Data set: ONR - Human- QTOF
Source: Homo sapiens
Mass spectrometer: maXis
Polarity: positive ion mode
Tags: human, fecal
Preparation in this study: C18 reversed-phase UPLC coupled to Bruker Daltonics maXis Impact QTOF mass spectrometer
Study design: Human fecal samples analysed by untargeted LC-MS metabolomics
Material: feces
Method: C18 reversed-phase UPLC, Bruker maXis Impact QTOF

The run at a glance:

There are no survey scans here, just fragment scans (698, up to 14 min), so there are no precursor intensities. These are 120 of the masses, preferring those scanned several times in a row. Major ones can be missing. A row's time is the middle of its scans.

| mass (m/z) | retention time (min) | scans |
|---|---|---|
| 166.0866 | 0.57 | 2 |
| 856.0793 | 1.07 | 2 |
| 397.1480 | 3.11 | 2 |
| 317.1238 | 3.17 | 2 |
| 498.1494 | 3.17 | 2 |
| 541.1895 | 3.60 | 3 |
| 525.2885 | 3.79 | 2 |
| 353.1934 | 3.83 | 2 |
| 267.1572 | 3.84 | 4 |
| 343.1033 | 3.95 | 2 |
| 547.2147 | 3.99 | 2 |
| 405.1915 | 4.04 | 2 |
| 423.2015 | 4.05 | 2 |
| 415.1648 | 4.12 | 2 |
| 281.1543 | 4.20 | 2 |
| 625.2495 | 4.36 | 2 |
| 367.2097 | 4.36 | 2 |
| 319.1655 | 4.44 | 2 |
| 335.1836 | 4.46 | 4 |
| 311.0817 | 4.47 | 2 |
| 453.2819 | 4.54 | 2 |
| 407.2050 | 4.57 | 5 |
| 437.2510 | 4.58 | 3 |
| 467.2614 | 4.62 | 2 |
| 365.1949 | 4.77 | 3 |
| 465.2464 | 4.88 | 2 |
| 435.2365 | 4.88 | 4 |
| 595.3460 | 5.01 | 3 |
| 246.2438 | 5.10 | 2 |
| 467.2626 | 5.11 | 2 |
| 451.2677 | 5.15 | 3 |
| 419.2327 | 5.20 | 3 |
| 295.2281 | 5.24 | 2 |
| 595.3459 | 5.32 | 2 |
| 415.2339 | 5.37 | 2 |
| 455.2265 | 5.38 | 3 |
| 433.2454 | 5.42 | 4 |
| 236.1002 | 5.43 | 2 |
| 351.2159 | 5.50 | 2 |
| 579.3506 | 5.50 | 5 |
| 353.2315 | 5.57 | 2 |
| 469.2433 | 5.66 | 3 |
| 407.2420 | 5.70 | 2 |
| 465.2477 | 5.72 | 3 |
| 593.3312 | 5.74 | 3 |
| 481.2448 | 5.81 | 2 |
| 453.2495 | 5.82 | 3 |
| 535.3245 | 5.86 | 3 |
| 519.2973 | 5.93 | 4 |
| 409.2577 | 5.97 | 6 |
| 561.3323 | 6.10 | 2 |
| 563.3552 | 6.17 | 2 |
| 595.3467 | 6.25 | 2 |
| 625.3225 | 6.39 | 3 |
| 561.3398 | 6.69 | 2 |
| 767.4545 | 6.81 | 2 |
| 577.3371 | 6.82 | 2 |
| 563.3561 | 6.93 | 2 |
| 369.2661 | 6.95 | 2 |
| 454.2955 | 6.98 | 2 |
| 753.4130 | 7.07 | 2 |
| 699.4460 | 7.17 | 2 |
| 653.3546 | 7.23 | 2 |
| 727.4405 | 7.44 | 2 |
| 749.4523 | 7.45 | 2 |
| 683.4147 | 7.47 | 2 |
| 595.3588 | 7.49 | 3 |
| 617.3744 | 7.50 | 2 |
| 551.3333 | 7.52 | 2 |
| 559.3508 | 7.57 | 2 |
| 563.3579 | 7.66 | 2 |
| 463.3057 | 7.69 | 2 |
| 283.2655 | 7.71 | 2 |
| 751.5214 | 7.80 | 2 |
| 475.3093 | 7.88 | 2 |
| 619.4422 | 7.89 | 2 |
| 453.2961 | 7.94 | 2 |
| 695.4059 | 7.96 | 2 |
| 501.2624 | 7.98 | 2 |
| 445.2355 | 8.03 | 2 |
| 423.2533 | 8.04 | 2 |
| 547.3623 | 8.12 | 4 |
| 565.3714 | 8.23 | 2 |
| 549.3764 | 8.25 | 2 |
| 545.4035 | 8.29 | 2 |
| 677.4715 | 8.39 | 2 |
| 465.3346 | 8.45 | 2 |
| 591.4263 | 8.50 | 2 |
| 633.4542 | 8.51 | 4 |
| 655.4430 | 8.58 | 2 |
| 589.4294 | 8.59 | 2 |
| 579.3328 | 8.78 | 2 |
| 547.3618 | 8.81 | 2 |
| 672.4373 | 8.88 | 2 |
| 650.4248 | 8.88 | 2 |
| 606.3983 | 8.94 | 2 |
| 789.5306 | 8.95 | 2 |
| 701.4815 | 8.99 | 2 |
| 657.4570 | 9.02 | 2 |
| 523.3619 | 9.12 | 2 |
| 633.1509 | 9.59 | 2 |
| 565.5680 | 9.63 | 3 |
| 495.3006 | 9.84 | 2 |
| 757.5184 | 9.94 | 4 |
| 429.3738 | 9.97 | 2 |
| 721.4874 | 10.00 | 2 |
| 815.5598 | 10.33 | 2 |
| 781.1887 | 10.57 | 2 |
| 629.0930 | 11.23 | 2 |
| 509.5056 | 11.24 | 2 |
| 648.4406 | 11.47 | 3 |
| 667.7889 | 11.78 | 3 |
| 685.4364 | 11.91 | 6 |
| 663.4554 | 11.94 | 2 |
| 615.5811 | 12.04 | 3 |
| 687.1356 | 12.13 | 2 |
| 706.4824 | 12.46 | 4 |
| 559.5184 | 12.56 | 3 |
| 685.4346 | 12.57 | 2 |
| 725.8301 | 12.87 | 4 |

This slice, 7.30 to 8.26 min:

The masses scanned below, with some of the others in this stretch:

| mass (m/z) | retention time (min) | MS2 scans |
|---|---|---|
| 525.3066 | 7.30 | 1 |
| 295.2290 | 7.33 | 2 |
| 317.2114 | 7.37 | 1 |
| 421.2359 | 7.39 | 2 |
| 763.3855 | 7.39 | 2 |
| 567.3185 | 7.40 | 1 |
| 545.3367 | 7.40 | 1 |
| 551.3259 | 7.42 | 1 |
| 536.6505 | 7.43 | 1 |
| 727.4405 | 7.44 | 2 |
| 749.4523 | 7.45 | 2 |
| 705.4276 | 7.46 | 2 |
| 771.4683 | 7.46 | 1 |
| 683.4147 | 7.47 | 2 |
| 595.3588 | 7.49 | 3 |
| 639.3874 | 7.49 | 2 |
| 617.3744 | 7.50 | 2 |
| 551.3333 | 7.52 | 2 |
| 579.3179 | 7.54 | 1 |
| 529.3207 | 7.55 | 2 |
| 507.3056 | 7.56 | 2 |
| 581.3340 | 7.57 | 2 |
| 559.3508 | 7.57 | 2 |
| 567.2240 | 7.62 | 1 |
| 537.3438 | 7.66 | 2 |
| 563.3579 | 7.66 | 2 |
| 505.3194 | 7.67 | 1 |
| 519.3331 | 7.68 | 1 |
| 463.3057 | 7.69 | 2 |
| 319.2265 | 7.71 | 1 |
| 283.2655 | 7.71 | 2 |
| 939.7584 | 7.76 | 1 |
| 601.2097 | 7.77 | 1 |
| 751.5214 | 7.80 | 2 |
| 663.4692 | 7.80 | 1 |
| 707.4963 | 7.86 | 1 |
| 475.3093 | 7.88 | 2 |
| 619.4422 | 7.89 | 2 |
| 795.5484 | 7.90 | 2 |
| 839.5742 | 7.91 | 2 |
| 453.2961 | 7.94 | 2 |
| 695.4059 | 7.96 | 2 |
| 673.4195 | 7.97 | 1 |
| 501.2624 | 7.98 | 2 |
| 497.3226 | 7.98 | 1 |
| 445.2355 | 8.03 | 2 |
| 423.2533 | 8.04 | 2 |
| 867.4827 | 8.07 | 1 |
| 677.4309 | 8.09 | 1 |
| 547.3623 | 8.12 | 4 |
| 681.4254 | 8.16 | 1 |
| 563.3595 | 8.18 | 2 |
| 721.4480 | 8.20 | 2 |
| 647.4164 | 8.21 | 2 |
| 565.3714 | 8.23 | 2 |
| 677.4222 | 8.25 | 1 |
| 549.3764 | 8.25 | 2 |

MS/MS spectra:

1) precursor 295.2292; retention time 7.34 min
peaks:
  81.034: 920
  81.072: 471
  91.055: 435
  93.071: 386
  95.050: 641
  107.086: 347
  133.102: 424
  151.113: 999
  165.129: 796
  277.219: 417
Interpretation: Tentatively the lipid FA 18:3;O (C18H30O3, [M+H]+). (p = 0.52).
Peak assignments: 81.034 C5H5O+ | 91.055 C7H7+ | 93.071 C7H9+ | 95.050 C6H7O+ | 107.086 C8H11+ (C10H20O3 lost) | 133.102 C10H13+ (C8H18O3 lost) | 151.113 C10H15O+ (C8H16O2 lost) | 165.129 C11H17O+ (C7H14O2 lost) | 277.219 C18H29O2+ (H2O lost)

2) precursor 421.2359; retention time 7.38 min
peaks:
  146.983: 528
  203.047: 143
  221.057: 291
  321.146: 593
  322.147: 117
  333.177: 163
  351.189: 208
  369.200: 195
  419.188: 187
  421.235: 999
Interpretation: [M+Na]+ of C18H39O7P; best candidate, uncertain: Tri(butoxyethyl)phosphate, CCCCOCCOP(=O)(OCCOCCCC)OCCOCCCC. (p = 0.67). Class: Organic phosphoric acids and derivatives.
Peak assignments: 146.983 C2H5NaO4P+ | 221.057 C6H15NaO5P+ | 321.146 C12H27NaO6P+ (C6H12O lost) | 421.235 C18H39NaO7P+ precursor
Structure candidates for C18H39O7P [M+Na]+, most likely first: Tri(butoxyethyl)phosphate, CCCCOCCOP(=O)(OCCOCCCC)OCCOCCCC (75%) | something else (25%)

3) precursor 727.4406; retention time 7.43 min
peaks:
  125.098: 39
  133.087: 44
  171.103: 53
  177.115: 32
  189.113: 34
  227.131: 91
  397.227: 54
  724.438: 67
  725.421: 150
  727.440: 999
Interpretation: No confident formula. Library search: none.

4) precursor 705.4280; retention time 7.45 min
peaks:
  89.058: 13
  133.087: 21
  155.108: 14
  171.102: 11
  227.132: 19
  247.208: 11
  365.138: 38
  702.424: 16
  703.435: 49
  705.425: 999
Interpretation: By mass alone: 155.108 C9H15O2+, 133.087 C6H13O3+. No confident formula. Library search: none.

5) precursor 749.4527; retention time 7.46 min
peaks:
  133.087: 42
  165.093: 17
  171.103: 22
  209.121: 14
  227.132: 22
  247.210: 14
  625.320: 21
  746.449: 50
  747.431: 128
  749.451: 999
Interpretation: Ion formula probably C41H65O12+. A better scan would help confirm this.

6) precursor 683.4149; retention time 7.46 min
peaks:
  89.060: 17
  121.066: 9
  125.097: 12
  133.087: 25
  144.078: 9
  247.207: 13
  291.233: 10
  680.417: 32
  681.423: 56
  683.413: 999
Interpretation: By mass alone: 133.087 C6H13O3+, 125.097 C8H13O+, 121.066 C8H9O+, 89.060 C4H9O2+. No confident formula. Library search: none.

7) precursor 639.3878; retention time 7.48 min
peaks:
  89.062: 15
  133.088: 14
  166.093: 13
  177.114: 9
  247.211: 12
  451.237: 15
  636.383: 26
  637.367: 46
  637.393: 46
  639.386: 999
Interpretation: No confident formula. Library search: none.

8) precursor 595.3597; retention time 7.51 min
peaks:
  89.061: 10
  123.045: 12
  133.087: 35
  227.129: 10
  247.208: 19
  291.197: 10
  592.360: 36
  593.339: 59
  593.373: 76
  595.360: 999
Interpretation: By mass alone: 133.087 C6H13O3+, 123.045 C7H7O2+. No confident formula. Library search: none.

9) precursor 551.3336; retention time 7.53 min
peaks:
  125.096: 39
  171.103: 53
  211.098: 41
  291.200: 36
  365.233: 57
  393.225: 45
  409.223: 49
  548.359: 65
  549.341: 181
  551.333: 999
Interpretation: By mass alone: 171.103 C9H15O3+. No confident formula. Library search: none.

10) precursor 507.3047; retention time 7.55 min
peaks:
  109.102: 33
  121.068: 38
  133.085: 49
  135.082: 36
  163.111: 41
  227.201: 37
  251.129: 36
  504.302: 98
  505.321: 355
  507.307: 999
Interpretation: By mass alone: 135.082 C9H11O+, 109.102 C8H13+. No confident formula. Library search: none.

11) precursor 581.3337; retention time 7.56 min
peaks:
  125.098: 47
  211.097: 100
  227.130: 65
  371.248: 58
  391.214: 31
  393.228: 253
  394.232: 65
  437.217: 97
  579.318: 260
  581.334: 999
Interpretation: The ion is C29H50NaO10+. (p = 0.97). Class: Glycerolipids.
Peak assignments: 211.097 C11H15O4+ | 227.130 C12H19O4+ | 437.217 C21H34NaO8+ (C8H16O2 lost) | 581.334 C29H50NaO10+ precursor

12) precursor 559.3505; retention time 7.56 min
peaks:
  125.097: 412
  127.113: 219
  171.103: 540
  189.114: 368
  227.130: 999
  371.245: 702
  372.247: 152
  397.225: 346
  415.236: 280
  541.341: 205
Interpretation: Ion formula probably C29H51O10+.
Peak assignments: 125.097 C8H13O+ | 127.113 C8H15O+ | 171.103 C9H15O3+ | 227.130 C12H19O4+ | 371.245 C20H35O6+ (C9H16O4 lost) | 397.225 C21H33O7+ (C8H18O3 lost) | 415.236 C21H35O8+ (C8H16O2 lost) | 541.341 C29H49O9+ (H2O lost)

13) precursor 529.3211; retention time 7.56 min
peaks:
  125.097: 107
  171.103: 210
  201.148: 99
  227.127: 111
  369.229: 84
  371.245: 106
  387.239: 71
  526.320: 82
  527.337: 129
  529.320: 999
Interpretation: By mass alone: 171.103 C9H15O3+, 125.097 C8H13O+. No confident formula. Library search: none.

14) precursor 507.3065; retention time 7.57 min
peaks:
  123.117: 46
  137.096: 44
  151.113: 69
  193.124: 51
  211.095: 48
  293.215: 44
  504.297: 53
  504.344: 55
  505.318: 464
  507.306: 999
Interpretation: By mass alone: 151.113 C10H15O+, 123.117 C9H15+. No confident formula. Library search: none.

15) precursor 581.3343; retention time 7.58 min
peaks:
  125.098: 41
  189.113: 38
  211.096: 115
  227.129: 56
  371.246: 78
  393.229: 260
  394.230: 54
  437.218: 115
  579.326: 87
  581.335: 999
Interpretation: Ion formula probably C29H50NaO10+.
Peak assignments: 189.113 C9H17O4+ | 211.096 C9H16NaO4+ | 227.129 C12H19O4+ | 371.246 C20H35O6+ | 437.218 C21H34NaO8+ (C8H16O2 lost) | 581.335 C29H50NaO10+ precursor

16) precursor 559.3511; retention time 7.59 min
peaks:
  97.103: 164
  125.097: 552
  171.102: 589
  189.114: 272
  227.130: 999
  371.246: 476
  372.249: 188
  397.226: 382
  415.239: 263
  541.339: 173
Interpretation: Ion formula probably C29H51O10+.
Peak assignments: 97.103 C7H13+ | 125.097 C8H13O+ | 171.102 C9H15O3+ | 227.130 C12H19O4+ | 371.246 C20H35O6+ (C9H16O4 lost) | 397.226 C21H33O7+ (C8H18O3 lost) | 541.339 C29H49O9+ (H2O lost)

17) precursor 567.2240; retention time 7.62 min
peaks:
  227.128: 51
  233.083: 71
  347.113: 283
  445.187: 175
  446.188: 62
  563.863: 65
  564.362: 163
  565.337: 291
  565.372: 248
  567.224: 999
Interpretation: Ion formula probably C29H36NaO10+. A better scan would help confirm this.

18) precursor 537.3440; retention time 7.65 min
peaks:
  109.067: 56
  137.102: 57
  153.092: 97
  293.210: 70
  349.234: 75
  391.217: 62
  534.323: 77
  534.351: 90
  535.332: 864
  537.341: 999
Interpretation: No confident formula. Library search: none.

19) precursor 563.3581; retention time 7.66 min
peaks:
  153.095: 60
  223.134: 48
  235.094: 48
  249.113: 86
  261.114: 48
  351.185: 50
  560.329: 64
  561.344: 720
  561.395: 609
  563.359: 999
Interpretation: Ion formula probably C30H52NaO8+.

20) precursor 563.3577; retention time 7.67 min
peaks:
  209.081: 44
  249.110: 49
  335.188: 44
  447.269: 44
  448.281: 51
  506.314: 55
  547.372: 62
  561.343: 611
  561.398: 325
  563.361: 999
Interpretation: Ion formula probably C30H52NaO8+.

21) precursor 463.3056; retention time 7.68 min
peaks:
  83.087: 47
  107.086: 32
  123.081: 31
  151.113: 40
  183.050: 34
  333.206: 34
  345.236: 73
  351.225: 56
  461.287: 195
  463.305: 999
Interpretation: By mass alone: 107.086 C8H11+, 83.087 C6H11+. No confident formula. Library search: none.

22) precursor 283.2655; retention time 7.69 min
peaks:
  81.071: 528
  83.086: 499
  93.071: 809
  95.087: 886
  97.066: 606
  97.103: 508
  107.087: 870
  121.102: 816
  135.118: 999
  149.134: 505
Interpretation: Likely formula C18H34O2 ([M+H]+, ion C18H35O2+). (p = 0.86). Class: Fatty Acyls.
Peak assignments: 81.071 C6H9+ | 83.086 C6H11+ | 93.071 C7H9+ | 95.087 C7H11+ (C11H24O2 lost) | 97.066 C6H9O+ (C12H26O lost) | 107.087 C8H11+ | 121.102 C9H13+ | 135.118 C10H15+ | 149.134 C11H17+

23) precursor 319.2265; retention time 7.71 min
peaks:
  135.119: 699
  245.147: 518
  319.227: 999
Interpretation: Ion formula probably C18H32NaO3+. This ion alone may not settle the call. Some main peaks are unassigned, so the spectrum may be mixed.

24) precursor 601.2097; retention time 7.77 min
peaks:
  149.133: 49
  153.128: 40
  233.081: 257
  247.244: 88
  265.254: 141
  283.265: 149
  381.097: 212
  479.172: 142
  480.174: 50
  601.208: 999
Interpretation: By mass alone: 153.128 C10H17O+, 149.133 C11H17+. No confident formula. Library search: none.

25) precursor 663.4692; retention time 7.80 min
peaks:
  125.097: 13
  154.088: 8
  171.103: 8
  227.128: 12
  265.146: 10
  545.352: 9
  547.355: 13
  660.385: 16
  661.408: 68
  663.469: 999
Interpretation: By mass alone: 171.103 C9H15O3+, 154.088 C8H12NO2+. No confident formula. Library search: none.

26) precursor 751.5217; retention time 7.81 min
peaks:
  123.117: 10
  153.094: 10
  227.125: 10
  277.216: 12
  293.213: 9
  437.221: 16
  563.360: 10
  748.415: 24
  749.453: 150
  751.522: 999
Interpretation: By mass alone: 123.117 C9H15+. No confident formula. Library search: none.

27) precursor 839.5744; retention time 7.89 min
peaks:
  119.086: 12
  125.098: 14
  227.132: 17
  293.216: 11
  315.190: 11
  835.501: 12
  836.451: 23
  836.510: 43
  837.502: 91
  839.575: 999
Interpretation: By mass alone: 119.086 C9H11+. No confident formula. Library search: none.

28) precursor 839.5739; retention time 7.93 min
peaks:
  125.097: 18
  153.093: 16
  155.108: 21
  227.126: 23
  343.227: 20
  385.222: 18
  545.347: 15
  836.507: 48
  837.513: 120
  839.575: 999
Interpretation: By mass alone: 155.108 C9H15O2+, 125.097 C8H13O+. No confident formula. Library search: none.

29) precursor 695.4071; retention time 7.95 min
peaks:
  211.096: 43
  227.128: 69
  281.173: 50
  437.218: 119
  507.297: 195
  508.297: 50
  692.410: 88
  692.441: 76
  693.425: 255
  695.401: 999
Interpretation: No confident formula. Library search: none.

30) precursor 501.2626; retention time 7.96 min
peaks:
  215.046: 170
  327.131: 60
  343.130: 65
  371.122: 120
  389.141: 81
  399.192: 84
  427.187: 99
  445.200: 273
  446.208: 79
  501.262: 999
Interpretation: Mass differences fit C4H8 to 445.200. No confident formula. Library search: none.

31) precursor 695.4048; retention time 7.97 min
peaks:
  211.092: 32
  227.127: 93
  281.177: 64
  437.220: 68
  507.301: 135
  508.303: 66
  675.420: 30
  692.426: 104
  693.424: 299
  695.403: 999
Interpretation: No confident formula. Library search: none.

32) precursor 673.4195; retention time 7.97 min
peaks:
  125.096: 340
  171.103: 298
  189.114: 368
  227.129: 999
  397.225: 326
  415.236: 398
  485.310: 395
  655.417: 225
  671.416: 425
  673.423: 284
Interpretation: No confident formula. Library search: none.

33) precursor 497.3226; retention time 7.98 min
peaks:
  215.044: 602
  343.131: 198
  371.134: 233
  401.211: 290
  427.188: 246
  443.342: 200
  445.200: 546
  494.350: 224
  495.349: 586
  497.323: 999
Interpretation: No confident formula. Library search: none.

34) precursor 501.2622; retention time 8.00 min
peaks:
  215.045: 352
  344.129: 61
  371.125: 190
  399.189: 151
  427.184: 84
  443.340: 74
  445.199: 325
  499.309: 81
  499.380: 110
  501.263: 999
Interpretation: Mass differences fit C4H8 to 445.199. No confident formula. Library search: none.

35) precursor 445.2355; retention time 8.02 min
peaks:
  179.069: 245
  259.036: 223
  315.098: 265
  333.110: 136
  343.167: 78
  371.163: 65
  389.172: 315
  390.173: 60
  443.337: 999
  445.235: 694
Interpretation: Ion formula probably C20H39NaO7P+. (p = 0.90). Class: Organic phosphonic acids and derivatives.
Peak assignments: 179.069 C8H12NaO3+ | 259.036 C8H13NaO6P+ (C12H26O lost) | 315.098 C12H21NaO6P+ (C8H18O lost) | 333.110 C12H23NaO7P+ (C8H16 lost) | 371.163 C16H29NaO6P+ (C4H10O lost) | 389.172 C16H31NaO7P+ (C4H8 lost) | 445.235 C20H39NaO7P+ precursor

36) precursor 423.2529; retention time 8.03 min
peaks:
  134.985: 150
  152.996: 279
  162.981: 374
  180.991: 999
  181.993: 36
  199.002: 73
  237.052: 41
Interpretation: [M+H]+ of C20H39O7P; best candidate, uncertain: dibutyl 2-dibutoxyphosphorylbutanedioate, CCCCOC(=O)CC(C(=O)OCCCC)P(=O)(OCCCC)OCCCC. (p = 0.64). Class: Organic phosphonic acids and derivatives.
Peak assignments: 134.985 C3H4O4P+ | 152.996 C3H6O5P+ | 162.981 C4H4O5P+ | 180.991 C4H6O6P+ | 199.002 C4H8O7P+ | 237.052 C8H14O6P+ (C12H26O lost)
Structure candidates for C20H39O7P [M+H]+, most likely first: dibutyl 2-dibutoxyphosphorylbutanedioate, CCCCOC(=O)CC(C(=O)OCCCC)P(=O)(OCCCC)OCCCC (64%) | something else (36%)

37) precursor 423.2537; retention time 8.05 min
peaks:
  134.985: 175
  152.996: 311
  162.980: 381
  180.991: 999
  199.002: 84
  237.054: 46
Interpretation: [M+H]+ of C20H39O7P; best candidate, uncertain: dibutyl 2-dibutoxyphosphorylbutanedioate, CCCCOC(=O)CC(C(=O)OCCCC)P(=O)(OCCCC)OCCCC. A better scan would help confirm this. (p = 0.57).
Peak assignments: 134.985 C3H4O4P+ | 152.996 C3H6O5P+ | 162.980 C4H4O5P+ | 180.991 C4H6O6P+ | 199.002 C4H8O7P+ | 237.054 C8H14O6P+ (C12H26O lost)
Structure candidates for C20H39O7P [M+H]+, most likely first: dibutyl 2-dibutoxyphosphorylbutanedioate, CCCCOC(=O)CC(C(=O)OCCCC)P(=O)(OCCCC)OCCCC (57%) | something else (43%)

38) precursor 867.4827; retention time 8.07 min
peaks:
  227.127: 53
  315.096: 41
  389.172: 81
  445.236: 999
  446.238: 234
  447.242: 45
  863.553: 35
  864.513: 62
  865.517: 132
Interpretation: Appears at about the same time as scan 36, and together they fit one molecule, C20H39O7P, as [M+H]+ there and [2M+Na]+ here. The ion is then C40H78NaO14P2+.
Peak assignments: 227.127 C10H20NaO4+

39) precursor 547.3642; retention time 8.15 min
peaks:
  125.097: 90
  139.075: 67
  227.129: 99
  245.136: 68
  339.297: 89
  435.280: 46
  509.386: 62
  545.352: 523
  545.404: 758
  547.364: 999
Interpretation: Ion formula probably C30H52NaO7+. A better scan would help confirm this.

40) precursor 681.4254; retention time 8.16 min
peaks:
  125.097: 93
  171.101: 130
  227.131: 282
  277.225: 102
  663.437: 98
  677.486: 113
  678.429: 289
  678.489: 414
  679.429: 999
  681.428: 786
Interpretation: No confident formula. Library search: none.

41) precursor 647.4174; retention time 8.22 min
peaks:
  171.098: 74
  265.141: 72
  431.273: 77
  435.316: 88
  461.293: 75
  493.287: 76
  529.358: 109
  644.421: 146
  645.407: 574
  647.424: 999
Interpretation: No confident formula. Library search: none.

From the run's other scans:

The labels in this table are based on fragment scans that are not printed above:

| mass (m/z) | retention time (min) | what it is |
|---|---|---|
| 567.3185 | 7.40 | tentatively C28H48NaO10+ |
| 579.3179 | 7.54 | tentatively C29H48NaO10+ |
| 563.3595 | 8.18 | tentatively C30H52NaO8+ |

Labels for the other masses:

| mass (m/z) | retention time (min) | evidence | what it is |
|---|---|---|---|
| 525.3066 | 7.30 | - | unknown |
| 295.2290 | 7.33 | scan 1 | tentatively FA 18:3;O, C18H30O3 [M+H]+ |
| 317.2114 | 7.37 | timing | probably [M+Na]+ of the molecule that gives 295.2290 (tentatively FA 18:3;O) |
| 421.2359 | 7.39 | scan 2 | tentatively Tri(butoxyethyl)phosphate, C18H39O7P [M+Na]+, usually a lab contaminant |
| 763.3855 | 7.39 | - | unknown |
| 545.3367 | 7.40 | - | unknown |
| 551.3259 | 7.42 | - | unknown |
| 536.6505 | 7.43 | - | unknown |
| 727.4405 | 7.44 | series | probably a PEG-type polymer or detergent, one of a series 44.026 Da apart in neutral mass |
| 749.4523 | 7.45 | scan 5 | tentatively C41H65O12+, in a PEG-type series, so probably a contaminant |
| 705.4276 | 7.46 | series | probably a PEG-type polymer or detergent, one of a series 44.026 Da apart in neutral mass |
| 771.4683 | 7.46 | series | probably a PEG-type polymer or detergent, one of a series 44.026 Da apart in neutral mass |
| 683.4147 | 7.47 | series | probably a PEG-type polymer or detergent, one of a series 44.026 Da apart in neutral mass |
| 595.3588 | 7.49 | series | probably a PEG-type polymer or detergent, one of a series 44.026 Da apart in neutral mass |
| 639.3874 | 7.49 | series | probably a PEG-type polymer or detergent, one of a series 44.026 Da apart in neutral mass |
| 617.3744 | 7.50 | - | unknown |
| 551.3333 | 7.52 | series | probably a PEG-type polymer or detergent, one of a series 44.026 Da apart in neutral mass |
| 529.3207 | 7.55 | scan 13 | unknown |
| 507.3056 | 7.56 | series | probably a PEG-type polymer or detergent, one of a series 44.026 Da apart in neutral mass |
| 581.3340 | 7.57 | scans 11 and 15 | C29H50NaO10+ |
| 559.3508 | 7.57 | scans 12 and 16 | tentatively C29H51O10+ |
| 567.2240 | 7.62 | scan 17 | tentatively C29H36NaO10+ |
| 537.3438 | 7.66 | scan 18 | unknown |
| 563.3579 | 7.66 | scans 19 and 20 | tentatively C30H52NaO8+ |
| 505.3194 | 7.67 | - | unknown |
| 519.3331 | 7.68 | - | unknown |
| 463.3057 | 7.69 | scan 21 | unknown |
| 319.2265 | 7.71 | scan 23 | tentatively C18H32NaO3+ (the spectrum may be mixed) |
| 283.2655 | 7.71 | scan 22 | probably C18H34O2 [M+H]+ |
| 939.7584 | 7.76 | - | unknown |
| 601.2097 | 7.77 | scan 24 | unknown |
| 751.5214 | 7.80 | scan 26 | unknown |
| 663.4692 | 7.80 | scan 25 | unknown |
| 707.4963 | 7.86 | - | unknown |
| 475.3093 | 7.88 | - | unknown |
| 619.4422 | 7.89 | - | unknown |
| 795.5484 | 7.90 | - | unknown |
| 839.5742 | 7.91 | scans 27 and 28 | unknown |
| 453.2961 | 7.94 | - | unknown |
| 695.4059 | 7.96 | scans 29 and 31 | unknown |
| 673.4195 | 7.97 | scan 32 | unknown |
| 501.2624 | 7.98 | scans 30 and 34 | unknown |
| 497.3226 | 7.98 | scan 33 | unknown |
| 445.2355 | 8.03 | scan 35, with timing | probably [M+Na]+ of the molecule that gives 423.2533 (tentatively dibutyl 2-dibutoxyphosphorylbutanedioate), usually a lab contaminant |
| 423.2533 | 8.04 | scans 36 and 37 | tentatively dibutyl 2-dibutoxyphosphorylbutanedioate, C20H39O7P [M+H]+, usually a lab contaminant |
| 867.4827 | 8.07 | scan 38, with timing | probably [2M+Na]+ of the molecule that gives 423.2533 (tentatively dibutyl 2-dibutoxyphosphorylbutanedioate), usually a lab contaminant |
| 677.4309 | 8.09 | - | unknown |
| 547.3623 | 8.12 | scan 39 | tentatively C30H52NaO7+ |
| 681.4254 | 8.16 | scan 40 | unknown |
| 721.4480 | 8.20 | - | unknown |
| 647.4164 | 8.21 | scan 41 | unknown |
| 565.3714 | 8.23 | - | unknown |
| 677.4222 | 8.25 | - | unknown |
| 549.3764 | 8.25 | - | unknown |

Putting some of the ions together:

- At 7.33 min, 2 masses probably come from one molecule, tentatively FA 18:3;O (C18H30O3): 295.2290 [M+H]+ and 317.2114 [M+Na]+.
- At 8.04 min, 3 masses probably come from one molecule, tentatively dibutyl 2-dibutoxyphosphorylbutanedioate (C20H39O7P), usually a lab contaminant: 423.2533 [M+H]+, 445.2355 [M+Na]+ and 867.4827 [2M+Na]+.